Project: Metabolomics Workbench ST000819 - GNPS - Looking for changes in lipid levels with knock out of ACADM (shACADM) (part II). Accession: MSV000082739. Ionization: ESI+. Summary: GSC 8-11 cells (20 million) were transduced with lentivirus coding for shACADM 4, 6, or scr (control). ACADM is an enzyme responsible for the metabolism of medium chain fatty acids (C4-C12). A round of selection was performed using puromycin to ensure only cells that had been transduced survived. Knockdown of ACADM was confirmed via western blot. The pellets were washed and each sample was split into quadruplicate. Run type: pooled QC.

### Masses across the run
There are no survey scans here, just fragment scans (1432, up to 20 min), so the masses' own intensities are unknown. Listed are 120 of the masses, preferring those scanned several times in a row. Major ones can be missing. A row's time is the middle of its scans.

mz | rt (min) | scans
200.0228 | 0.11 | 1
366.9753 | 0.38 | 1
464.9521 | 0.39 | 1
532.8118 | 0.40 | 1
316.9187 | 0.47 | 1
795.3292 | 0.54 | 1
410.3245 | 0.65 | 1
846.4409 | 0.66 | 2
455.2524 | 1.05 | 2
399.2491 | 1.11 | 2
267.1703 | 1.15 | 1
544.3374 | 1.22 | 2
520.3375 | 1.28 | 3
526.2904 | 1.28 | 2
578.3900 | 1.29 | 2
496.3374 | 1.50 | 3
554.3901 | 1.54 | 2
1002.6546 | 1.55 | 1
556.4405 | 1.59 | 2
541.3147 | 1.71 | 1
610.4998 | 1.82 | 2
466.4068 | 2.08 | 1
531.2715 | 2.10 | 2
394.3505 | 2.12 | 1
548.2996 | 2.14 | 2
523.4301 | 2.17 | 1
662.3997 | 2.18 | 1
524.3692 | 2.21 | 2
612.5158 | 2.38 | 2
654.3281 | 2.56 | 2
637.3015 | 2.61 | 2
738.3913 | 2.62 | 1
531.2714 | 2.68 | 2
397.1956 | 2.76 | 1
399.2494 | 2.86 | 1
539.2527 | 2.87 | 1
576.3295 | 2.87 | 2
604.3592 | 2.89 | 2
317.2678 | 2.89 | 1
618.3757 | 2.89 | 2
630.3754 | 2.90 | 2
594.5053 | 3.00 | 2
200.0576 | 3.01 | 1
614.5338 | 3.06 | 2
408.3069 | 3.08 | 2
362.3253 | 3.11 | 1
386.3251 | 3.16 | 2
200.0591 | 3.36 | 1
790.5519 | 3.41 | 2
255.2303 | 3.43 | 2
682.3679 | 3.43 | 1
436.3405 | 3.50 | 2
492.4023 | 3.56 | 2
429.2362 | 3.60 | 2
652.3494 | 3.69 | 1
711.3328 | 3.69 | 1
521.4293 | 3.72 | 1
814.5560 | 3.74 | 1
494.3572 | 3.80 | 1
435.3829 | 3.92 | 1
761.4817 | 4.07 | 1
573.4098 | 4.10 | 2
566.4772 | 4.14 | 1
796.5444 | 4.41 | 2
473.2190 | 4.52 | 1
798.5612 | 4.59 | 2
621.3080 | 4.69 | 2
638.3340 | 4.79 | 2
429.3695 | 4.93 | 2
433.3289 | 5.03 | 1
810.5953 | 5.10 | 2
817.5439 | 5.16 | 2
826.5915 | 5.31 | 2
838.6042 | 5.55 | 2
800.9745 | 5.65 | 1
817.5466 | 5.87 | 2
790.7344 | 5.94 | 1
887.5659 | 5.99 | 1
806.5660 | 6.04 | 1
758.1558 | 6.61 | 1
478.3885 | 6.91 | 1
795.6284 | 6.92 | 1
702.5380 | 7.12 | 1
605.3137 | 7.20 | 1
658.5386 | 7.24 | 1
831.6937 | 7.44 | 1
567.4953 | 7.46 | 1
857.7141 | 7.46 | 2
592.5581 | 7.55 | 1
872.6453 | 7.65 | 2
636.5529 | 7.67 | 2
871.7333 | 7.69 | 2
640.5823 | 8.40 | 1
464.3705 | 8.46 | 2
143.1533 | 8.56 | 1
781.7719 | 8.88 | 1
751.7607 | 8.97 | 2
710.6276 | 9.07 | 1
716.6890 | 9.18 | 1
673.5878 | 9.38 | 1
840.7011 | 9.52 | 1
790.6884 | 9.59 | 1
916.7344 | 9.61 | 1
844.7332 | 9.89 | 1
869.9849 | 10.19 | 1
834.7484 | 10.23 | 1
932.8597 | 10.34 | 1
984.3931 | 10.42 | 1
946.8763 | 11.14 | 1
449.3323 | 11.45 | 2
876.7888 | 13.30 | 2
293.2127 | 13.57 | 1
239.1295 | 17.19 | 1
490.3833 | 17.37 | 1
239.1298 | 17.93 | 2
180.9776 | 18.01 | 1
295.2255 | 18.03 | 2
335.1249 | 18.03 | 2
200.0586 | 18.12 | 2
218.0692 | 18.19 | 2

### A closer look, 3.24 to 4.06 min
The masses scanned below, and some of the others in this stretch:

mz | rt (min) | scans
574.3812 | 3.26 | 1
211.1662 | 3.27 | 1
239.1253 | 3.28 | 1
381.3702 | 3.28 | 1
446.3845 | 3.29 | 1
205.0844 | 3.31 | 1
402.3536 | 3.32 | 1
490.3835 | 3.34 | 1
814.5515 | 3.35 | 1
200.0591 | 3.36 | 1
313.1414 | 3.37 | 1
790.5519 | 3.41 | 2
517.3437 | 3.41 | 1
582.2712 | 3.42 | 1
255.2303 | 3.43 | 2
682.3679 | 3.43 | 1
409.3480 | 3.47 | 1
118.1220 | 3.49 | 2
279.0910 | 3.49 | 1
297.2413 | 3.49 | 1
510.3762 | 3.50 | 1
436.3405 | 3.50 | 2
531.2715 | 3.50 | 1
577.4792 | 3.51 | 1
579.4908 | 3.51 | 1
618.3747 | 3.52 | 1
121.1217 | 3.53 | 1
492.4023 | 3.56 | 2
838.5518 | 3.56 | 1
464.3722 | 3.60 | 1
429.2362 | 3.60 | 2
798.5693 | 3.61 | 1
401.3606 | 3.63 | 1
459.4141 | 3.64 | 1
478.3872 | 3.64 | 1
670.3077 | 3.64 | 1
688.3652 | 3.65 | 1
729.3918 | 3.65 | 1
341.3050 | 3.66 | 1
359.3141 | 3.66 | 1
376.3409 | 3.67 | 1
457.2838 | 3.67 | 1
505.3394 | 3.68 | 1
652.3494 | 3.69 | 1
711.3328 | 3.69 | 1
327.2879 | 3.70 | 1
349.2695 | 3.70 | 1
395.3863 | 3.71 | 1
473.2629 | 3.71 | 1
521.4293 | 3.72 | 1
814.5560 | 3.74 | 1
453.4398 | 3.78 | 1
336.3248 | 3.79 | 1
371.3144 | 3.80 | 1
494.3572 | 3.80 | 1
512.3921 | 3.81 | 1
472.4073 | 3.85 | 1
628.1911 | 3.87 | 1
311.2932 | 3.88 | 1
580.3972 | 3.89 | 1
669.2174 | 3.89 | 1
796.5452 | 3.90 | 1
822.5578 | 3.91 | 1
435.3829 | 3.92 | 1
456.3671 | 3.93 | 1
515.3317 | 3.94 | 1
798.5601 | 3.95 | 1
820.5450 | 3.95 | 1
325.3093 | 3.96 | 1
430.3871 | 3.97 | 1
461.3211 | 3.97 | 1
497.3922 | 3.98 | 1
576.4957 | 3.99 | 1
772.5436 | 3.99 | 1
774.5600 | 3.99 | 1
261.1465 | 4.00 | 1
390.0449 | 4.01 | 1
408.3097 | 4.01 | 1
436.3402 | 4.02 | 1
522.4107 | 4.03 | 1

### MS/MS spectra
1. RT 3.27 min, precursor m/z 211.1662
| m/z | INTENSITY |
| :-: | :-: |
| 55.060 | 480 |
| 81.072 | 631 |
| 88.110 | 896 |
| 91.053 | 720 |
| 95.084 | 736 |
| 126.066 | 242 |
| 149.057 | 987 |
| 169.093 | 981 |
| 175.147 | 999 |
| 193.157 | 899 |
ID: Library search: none. No confident formula. Mass differences fit H2O to 193.157, 2 H2O to 175.147.

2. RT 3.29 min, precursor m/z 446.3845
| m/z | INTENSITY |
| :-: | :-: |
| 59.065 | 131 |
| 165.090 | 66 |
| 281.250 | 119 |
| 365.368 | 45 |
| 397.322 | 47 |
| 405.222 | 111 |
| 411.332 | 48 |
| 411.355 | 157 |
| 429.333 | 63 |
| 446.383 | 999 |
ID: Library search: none. No confident formula.

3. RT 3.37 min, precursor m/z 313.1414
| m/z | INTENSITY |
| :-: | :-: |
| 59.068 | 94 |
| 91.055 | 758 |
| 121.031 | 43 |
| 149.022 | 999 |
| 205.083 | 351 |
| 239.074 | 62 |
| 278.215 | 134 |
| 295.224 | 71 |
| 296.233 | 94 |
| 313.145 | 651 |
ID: Best ion formula, uncertain: C19H21O4+. This spectrum alone may not be enough to confirm it. (p = 0.57).
Chance of each structure for C19H20O4 [M+H]+: Benzyl butyl phthalate, CCCCOC(=O)c1ccccc1C(=O)OCc1ccccc1: 48%; something else: 52%
Annotated peaks: 313.145: C19H21O4+ (precursor); 149.022: C8H5O3+; 91.055: C7H7+

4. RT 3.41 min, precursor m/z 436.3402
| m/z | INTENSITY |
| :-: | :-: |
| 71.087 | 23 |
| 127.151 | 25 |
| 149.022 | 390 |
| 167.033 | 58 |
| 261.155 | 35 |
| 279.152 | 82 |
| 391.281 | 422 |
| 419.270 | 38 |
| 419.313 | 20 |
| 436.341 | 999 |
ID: Best ion formula, uncertain: C26H46NO4+. This scan alone may not settle the call. (p = 0.88).
Chance of each structure for C26H42O4 [M+NH4]+: 2-octadecoxycarbonylbenzoic acid, CCCCCCCCCCCCCCCCCCOC(=O)c1ccccc1C(=O)O: 13%; Dinonyl phthalate, CCCCCCCCCOC(=O)c1ccccc1C(=O)OCCCCCCCCC: 9%; Octyl decyl phthalate, CCCCCCCCCCOC(=O)c1ccccc1C(=O)OCCCCCCCC: 7%; 1-O-heptyl 2-O-undecyl benzene-1,2-dicarboxylate, CCCCCCCCCCCOC(=O)c1ccccc1C(=O)OCCCCCCC: 3%; something else: 68%
Annotated peaks: 436.341: C26H46NO4+ (precursor); 419.313: C26H43O4+; 391.281: C24H39O4+; 167.033: C8H7O4+; 149.022: C8H5O3+

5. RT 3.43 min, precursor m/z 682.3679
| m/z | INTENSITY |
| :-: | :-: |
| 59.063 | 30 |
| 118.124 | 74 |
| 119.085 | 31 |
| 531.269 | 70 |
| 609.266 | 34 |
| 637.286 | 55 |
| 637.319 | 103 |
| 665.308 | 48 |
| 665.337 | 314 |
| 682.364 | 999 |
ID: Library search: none. No confident formula. Fragments with one fitting formula: 119.085 C9H11+, 118.124 C6H16NO+.

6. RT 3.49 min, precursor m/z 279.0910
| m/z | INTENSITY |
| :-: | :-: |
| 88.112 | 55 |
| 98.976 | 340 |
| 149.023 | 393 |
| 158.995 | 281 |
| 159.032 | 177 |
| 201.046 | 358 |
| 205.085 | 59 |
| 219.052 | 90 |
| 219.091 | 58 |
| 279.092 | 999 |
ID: Likely metal adduct ion. (p = 0.56)

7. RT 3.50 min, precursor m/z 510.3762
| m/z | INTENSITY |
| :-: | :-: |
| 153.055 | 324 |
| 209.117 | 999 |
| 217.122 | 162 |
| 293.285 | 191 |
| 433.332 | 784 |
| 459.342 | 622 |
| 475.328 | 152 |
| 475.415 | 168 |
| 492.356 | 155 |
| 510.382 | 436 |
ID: Best ion formula, uncertain: C29H52NO6+. (p = 0.62).
Annotated peaks: 510.382: C29H52NO6+ (precursor); 433.332: C27H45O4+; 293.285: C20H37O+; 217.122: C14H17O2+; 209.117: C12H17O3+; 153.055: C8H9O3+

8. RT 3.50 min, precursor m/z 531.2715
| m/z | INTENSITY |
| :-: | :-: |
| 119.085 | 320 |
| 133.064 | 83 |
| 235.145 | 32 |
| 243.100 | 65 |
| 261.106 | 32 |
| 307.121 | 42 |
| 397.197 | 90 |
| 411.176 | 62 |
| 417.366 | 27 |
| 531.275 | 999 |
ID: Best ion formula, uncertain: C33H39O6+. This ion alone may not settle the call. (p = 0.79).
Annotated peaks: 531.275: C33H39O6+ (precursor); 397.197: C31H25+; 243.100: C15H15O3+; 133.064: C9H9O+; 119.085: C9H11+

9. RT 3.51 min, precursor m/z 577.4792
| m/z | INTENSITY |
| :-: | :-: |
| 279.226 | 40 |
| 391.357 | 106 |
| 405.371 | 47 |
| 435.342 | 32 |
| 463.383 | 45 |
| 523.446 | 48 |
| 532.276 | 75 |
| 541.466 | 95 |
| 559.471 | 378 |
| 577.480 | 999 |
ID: Best ion formula, uncertain: C36H65O5+. This spectrum alone may not be enough to confirm it. (p = 0.66).
Annotated peaks: 577.480: C36H65O5+ (precursor); 559.471: C36H63O4+; 405.371: C27H49O2+; 391.357: C26H47O2+

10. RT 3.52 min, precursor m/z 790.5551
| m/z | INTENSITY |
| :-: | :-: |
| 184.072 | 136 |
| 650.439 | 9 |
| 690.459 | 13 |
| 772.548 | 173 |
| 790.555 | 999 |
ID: Best ion formula, uncertain: C42H81NO10P+. (p = 0.90). Class: Glycerophospholipids.
Annotated peaks: 790.555: C42H81NO10P+ (precursor); 772.548: C42H79NO9P+; 650.439: C33H65NO9P+; 184.072: C5H15NO4P+

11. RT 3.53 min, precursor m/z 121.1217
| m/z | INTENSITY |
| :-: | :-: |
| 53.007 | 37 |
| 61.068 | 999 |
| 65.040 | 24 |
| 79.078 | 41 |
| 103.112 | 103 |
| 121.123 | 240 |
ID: Best ion formula, uncertain: C6H17O2+. Some main peaks are unassigned, so the spectrum may be mixed.

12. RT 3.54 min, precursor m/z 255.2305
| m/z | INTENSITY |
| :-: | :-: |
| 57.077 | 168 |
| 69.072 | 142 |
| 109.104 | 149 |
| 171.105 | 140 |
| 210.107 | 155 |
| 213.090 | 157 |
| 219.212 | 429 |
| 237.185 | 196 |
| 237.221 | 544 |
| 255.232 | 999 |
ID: Ion formula C16H31O2+; adduct and structure open.

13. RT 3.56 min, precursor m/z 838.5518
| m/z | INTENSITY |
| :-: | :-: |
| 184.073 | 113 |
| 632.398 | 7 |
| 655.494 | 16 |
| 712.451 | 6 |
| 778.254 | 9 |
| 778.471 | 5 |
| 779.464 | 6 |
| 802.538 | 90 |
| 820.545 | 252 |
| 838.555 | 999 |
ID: Tentatively the lipid PC 38:6;O2 (C46H80NO10P, [M+H]+). (p = 0.51).
Annotated peaks: 838.555: C46H81NO10P+ (precursor); 820.545: C46H79NO9P+; 802.538: C46H77NO8P+; 184.073: C5H15NO4P+

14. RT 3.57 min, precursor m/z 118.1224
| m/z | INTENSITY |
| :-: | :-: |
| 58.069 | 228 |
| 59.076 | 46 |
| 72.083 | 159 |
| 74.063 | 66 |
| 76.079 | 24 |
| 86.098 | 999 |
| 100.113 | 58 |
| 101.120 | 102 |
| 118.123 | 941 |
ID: Best ion formula, uncertain: C6H16NO+. This spectrum alone may not be enough to confirm it.

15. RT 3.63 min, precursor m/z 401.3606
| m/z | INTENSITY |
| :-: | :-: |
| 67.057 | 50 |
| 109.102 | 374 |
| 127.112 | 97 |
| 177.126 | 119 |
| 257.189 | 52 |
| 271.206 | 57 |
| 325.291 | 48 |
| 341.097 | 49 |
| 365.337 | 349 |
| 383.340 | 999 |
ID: Ion formula C24H49O4+; adduct and structure open. This scan alone may not settle the call.

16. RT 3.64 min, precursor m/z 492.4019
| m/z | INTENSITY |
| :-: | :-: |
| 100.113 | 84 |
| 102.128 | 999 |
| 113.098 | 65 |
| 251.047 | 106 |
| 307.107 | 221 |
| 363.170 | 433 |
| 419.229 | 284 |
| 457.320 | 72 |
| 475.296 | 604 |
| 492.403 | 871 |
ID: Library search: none. No confident formula. Fragments with one fitting formula: 102.128 C6H16N+, 100.113 C6H14N+.

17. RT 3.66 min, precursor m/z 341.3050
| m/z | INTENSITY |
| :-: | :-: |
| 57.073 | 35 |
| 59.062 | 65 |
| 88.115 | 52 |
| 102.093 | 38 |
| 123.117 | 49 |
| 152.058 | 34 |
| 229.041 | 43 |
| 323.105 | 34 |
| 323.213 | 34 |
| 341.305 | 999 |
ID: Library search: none. No confident formula. Fragments with one fitting formula: 123.117 C9H15+.

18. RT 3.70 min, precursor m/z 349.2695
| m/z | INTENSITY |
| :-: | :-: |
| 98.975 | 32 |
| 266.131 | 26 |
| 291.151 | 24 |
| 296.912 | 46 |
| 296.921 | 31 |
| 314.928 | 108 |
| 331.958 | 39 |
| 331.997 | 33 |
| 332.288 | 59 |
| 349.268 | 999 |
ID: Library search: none. No confident formula.

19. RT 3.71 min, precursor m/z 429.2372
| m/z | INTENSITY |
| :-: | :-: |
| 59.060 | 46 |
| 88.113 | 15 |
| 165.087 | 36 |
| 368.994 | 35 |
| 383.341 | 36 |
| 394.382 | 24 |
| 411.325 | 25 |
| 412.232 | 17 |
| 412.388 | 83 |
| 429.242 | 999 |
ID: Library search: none. No confident formula. Fragments with one fitting formula: 88.113 C5H14N+, 59.060 C2H7N2+.

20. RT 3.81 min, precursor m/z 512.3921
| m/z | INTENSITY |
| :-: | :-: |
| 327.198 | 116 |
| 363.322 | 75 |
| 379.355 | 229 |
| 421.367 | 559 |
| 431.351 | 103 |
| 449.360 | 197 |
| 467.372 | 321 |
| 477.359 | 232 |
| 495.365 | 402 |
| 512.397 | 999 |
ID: Ion C29H54NO6+, likely [M+NH4]+ of C29H50O6; structure open. (p = 0.88).
Annotated peaks: 512.397: C29H54NO6+ (precursor); 495.365: C29H51O6+; 477.359: C29H49O5+; 467.372: C28H51O5+; 449.360: C28H49O4+; 431.351: C28H47O3+; 421.367: C27H49O3+; 379.355: C25H47O2+

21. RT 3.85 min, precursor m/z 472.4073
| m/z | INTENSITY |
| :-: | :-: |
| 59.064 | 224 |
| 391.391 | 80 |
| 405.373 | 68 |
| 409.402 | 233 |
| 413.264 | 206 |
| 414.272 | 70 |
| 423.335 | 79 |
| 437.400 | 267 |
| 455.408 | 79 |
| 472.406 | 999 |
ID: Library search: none. No confident formula.

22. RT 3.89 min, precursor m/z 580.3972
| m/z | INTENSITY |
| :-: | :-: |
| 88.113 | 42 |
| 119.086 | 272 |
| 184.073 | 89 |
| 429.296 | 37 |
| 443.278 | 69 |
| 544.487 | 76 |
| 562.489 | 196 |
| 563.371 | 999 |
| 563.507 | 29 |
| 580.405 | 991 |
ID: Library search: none. No confident formula. Mass differences fit NH3 to 563.371. Fragments with one fitting formula: 119.086 C9H11+.

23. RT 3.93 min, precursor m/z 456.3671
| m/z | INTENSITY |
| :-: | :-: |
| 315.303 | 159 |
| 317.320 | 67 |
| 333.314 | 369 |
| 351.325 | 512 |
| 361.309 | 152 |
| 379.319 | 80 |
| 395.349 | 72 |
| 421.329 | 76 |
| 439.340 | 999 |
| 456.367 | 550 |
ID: Ion C26H50NO5+, likely [M+NH4]+ of C26H46O5; structure open. (p = 0.99). Class: Fatty Acyls.
Chance of each structure for C26H46O5 [M+NH4]+: CCCCCCCCCCCCCCCCCC=C1CC(CO)(COC(C)=O)OC1=O: 46%; something else: 54%
Annotated peaks: 456.367: C26H50NO5+ (precursor); 439.340: C26H47O5+; 421.329: C26H45O4+; 395.349: C25H47O3+; 379.319: C24H43O3+; 361.309: C24H41O2+; 351.325: C23H43O2+; 333.314: C23H41O+; 317.320: C23H41+; 315.303: C23H39+

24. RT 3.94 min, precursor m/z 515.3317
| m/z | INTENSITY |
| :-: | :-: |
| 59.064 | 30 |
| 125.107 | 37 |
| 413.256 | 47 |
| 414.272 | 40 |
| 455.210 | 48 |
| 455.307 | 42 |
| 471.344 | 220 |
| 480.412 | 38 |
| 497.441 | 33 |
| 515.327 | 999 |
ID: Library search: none. No confident formula. Mass differences fit CO2 to 471.344. Fragments with one fitting formula: 125.107 C7H13N2+.

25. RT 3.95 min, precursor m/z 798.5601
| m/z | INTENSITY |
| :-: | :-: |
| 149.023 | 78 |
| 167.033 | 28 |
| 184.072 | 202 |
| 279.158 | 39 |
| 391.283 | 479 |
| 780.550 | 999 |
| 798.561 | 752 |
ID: Ion C44H81NO9P+, likely [M+H]+ of C44H80NO9P; structure open. (p = 0.91). Class: Glycerophospholipids.
Annotated peaks: 798.561: C44H81NO9P+ (precursor); 780.550: C44H79NO8P+; 391.283: C24H39O4+; 184.072: C5H15NO4P+; 149.023: C8H5O3+

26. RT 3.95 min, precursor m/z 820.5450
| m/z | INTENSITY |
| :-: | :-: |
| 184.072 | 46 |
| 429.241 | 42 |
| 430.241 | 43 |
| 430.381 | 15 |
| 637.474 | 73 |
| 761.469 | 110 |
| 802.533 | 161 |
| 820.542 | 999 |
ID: Appears at about the same time as scan 25, and together they fit one molecule, C44H80NO9P, as [M+H]+ there and [M+Na]+ here. Probably PC 36:4;O, C44H80NO9P, as [M+Na]+. (p = 0.86).
Annotated peaks: 820.542: C44H80NNaO9P+ (precursor); 802.533: C44H78NNaO8P+; 761.469: C41H71NaO9P+

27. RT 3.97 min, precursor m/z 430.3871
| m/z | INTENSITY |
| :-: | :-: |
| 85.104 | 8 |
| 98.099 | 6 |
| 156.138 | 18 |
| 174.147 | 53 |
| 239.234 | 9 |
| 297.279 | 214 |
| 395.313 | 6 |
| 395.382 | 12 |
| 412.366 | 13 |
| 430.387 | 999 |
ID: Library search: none. Formula candidates: C25H52NO4+, score 0.10.

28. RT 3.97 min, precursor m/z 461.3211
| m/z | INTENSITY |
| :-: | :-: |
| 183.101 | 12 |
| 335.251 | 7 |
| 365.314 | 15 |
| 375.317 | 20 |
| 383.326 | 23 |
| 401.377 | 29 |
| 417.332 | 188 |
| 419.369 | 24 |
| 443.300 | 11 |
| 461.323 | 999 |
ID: Elutes with scan 23, and the two masses fit one molecule, C26H46O5, as [M+NH4]+ there and [M+Na]+ here. So this ion is probably C26H46NaO5+.
Annotated peaks: 461.323: C26H46NaO5+ (precursor); 417.332: C25H46NaO3+; 383.326: C25H44NaO+; 183.101: C10H15O3+

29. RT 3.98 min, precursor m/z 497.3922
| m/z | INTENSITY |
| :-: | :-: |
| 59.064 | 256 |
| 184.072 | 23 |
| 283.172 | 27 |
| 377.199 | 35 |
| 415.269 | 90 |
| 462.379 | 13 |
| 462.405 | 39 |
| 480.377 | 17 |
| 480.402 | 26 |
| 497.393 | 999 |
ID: Ion formula C28H53N2O5+; adduct and structure open. This ion alone may not settle the call.

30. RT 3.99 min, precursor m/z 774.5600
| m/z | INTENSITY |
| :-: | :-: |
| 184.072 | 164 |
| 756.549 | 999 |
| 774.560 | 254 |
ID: Probably PC 34:2;O, C42H80NO9P, as [M+H]+. (p = 0.80).
Annotated peaks: 774.560: C42H81NO9P+ (precursor); 756.549: C42H79NO8P+; 184.072: C5H15NO4P+

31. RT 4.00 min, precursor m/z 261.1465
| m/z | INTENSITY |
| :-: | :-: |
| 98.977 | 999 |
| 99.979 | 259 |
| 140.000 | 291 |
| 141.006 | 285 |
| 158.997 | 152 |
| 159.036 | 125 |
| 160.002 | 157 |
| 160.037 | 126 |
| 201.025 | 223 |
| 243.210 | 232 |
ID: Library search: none. No confident formula.

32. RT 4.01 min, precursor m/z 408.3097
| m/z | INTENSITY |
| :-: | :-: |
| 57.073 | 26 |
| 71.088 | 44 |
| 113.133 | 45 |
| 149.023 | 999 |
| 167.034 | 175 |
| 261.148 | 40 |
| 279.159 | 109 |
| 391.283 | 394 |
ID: Ion C24H42NO4+, likely [M+NH4]+ of C24H38O4; structure open. (p = 0.96). Class: Benzene and substituted derivatives.
Chance of each structure for C24H38O4 [M+NH4]+: Bis(2-ethylhexyl) terephthalate, CCCCC(CC)COC(=O)c1ccc(C(=O)OCC(CC)CCCC)cc1: 43%; bis(2-ethylhexyl) benzene-1,3-dicarboxylate, CCCCC(CC)COC(=O)c1cccc(C(=O)OCC(CC)CCCC)c1: 5%; something else: 52%
Annotated peaks: 391.283: C24H39O4+; 279.159: C16H23O4+; 167.034: C8H7O4+; 149.023: C8H5O3+; 113.133: C8H17+

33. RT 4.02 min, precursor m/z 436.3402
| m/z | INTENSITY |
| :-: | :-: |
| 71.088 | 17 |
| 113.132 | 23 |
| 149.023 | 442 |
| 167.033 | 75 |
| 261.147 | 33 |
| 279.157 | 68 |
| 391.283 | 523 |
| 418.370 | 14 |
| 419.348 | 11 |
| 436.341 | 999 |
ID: Ion C26H46NO4+, likely [M+NH4]+ of C26H42O4; structure open. (p = 0.94). Class: Benzene and substituted derivatives.
Annotated peaks: 436.341: C26H46NO4+ (precursor); 391.283: C24H39O4+; 279.157: C16H23O4+; 167.033: C8H7O4+; 149.023: C8H5O3+; 113.132: C8H17+

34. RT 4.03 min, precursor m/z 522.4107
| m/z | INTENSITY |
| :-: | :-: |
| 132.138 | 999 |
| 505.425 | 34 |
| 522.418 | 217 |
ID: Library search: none. Formula candidates: C31H56NO5+, score 0.13. Fragments with one fitting formula: 132.138 C7H18NO+.

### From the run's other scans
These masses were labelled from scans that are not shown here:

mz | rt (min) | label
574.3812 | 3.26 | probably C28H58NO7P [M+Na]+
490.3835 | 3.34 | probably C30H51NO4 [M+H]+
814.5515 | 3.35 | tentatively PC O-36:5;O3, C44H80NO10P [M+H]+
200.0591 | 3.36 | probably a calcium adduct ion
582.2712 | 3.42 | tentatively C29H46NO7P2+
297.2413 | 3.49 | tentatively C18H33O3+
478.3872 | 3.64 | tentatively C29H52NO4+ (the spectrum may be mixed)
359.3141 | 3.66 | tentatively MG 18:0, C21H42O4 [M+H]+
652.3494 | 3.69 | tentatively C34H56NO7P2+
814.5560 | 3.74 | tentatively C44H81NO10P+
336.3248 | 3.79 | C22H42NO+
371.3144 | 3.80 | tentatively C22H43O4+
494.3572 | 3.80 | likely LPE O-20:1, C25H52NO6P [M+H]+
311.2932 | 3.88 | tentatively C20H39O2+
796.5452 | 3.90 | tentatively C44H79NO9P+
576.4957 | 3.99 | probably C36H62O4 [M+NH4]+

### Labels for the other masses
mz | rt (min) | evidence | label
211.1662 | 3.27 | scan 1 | unknown
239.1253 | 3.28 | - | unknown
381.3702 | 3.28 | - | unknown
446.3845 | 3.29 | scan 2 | unknown
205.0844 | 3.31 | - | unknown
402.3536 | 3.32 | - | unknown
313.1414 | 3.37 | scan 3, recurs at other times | tentatively C19H21O4+ (perhaps background, or a peak's tail)
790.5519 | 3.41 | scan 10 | tentatively C42H81NO10P+
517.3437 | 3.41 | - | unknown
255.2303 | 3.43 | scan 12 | probably C16H31O2+
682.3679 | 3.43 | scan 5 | unknown
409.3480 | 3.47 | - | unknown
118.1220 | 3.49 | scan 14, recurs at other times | tentatively C6H16NO+ (perhaps background, or a peak's tail)
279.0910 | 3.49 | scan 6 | probably a metal adduct ion
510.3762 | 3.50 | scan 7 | tentatively C29H52NO6+
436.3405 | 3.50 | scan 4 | tentatively C26H46NO4+
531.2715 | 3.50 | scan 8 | tentatively C33H39O6+
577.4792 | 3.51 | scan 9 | tentatively C36H65O5+
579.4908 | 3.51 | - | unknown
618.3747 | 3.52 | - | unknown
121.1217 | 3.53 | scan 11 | tentatively C6H17O2+ (the spectrum may be mixed)
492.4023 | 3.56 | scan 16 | unknown
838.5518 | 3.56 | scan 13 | tentatively PC 38:6;O2, C46H80NO10P [M+H]+
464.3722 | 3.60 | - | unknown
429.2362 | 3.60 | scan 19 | unknown
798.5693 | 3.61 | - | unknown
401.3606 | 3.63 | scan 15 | probably C24H49O4+
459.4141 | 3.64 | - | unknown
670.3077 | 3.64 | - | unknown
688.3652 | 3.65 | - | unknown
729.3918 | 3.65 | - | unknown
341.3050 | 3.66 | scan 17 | unknown
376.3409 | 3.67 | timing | probably [M+NH4]+ of the molecule that gives 359.3141 (tentatively MG 18:0)
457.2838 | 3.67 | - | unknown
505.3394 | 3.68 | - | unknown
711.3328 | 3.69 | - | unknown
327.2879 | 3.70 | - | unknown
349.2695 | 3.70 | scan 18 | unknown
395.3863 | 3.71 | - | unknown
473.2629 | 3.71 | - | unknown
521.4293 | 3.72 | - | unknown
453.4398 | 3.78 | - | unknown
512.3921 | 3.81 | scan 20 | probably C29H50O6 [M+NH4]+
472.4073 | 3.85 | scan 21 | unknown
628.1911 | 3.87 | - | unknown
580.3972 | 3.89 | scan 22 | unknown
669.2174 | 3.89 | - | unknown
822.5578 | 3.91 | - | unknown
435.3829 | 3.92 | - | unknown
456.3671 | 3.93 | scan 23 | probably C26H46O5 [M+NH4]+
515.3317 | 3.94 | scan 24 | unknown
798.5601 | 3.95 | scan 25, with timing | probably [M+H]+ of the molecule that gives 820.5450 (likely PC 36:4;O)
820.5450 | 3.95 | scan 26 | likely PC 36:4;O, C44H80NO9P [M+Na]+
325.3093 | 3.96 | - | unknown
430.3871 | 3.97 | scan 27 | unknown
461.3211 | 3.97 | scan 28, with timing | probably [M+Na]+ of the molecule that gives 456.3671 (C26H46O5)
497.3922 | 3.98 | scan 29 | probably C28H53N2O5+
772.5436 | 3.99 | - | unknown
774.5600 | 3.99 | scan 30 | likely PC 34:2;O, C42H80NO9P [M+H]+
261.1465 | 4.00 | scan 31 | unknown
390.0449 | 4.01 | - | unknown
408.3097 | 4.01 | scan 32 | probably C24H38O4 [M+NH4]+
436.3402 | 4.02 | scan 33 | probably C26H42O4 [M+NH4]+
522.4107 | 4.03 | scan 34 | unknown

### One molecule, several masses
- At 3.66 min, 2 masses probably come from one molecule, tentatively MG 18:0 (C21H42O4): 359.3141 [M+H]+ and 376.3409 [M+NH4]+.
- At 3.93 min, 2 masses probably come from one molecule, C26H46O5: 456.3671 [M+NH4]+ and 461.3211 [M+Na]+.
- At 3.95 min, 2 masses probably come from one molecule, likely PC 36:4;O (C44H80NO9P): 820.5450 [M+Na]+ and 798.5601 [M+H]+.